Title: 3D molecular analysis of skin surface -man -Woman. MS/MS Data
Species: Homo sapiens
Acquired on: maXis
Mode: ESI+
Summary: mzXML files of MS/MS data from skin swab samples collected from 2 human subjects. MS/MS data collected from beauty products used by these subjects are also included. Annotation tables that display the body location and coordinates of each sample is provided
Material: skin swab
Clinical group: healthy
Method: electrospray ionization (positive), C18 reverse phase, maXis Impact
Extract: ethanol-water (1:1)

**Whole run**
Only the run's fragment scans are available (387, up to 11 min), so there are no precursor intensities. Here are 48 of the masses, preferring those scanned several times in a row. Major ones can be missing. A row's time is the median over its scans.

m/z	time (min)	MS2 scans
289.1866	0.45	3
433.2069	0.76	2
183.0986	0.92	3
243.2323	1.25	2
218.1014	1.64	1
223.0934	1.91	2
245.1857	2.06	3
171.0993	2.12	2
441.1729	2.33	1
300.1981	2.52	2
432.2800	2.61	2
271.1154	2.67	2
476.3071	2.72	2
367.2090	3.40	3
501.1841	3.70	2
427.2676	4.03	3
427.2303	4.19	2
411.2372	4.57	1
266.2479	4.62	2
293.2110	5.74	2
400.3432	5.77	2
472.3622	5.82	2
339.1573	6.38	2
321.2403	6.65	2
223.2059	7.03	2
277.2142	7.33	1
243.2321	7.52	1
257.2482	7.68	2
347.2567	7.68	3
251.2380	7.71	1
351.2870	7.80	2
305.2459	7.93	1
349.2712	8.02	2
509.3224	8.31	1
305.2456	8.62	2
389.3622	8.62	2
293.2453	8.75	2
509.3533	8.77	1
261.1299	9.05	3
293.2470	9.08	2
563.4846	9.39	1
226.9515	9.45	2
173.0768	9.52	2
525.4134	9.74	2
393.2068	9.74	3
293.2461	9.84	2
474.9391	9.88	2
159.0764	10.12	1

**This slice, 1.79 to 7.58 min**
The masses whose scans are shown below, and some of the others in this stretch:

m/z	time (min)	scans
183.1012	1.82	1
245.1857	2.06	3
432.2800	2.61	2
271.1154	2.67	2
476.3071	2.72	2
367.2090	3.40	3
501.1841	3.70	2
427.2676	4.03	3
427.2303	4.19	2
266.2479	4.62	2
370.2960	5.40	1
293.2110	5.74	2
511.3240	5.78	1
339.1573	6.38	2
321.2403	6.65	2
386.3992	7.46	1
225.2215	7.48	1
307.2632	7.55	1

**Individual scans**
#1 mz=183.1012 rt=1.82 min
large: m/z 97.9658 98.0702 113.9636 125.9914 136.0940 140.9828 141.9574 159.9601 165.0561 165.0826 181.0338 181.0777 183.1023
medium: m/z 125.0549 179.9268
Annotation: Best ion formula, uncertain: C10H15O3+. The call may need more than this one scan. Some main peaks are unassigned, so the spectrum may be mixed.

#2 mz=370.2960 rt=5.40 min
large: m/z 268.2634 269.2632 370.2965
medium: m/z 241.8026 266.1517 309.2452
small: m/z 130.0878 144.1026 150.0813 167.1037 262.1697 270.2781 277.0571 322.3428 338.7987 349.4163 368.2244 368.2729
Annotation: Best ion formula, uncertain: C21H40NO4+. Confidence 0.57.
Peaks:
  m/z 130.0878 C6H12NO2+
  m/z 144.1026 C7H14NO2+
  m/z 268.2634 C17H34NO+
  m/z 270.2781 C17H36NO+
  m/z 309.2452 C19H33O3+ (loss of C2H7NO)
  m/z 370.2965 C21H40NO4+ precursor

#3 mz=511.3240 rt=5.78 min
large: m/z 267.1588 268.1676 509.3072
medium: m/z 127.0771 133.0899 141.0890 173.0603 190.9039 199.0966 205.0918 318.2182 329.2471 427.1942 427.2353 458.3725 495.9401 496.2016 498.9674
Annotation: Best ion formula, uncertain: C26H48NaO8+. This ion alone may not settle the call. Some main peaks are unassigned, so the spectrum may be mixed.

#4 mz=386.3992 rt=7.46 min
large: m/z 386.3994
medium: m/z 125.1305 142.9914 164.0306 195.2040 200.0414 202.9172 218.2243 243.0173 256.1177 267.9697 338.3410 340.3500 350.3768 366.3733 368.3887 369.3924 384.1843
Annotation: Best ion formula, uncertain: C24H52NO2+. A better scan would help confirm this. Some main peaks are unassigned, so the spectrum may be mixed.

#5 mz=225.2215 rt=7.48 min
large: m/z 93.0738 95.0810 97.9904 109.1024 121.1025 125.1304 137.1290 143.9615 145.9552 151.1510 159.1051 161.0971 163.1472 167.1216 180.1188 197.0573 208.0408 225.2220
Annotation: Best ion formula, uncertain: C15H29O+. This ion alone may not settle the call. Some main peaks are unassigned, so the spectrum may be mixed.

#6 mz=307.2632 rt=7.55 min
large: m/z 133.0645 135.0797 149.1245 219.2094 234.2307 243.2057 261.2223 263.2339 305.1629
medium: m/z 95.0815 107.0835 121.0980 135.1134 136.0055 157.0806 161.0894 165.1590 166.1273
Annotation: Best ion formula, uncertain: C20H35O2+. Some main peaks are unassigned, so the spectrum may be mixed.

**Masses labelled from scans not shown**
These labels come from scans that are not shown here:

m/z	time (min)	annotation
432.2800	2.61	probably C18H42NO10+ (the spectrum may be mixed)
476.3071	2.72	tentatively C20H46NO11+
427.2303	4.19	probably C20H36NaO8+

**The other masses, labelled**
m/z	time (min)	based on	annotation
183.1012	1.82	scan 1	tentatively C10H15O3+ (the spectrum may be mixed)
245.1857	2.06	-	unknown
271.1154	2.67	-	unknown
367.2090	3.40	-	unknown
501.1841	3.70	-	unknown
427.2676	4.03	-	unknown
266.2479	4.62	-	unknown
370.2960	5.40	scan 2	tentatively C21H40NO4+
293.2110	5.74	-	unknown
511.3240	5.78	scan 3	tentatively C26H48NaO8+ (the spectrum may be mixed)
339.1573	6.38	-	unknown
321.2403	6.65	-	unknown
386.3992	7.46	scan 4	tentatively C24H52NO2+ (the spectrum may be mixed)
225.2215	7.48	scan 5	tentatively C15H29O+ (the spectrum may be mixed)
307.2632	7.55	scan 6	tentatively C20H35O2+ (the spectrum may be mixed)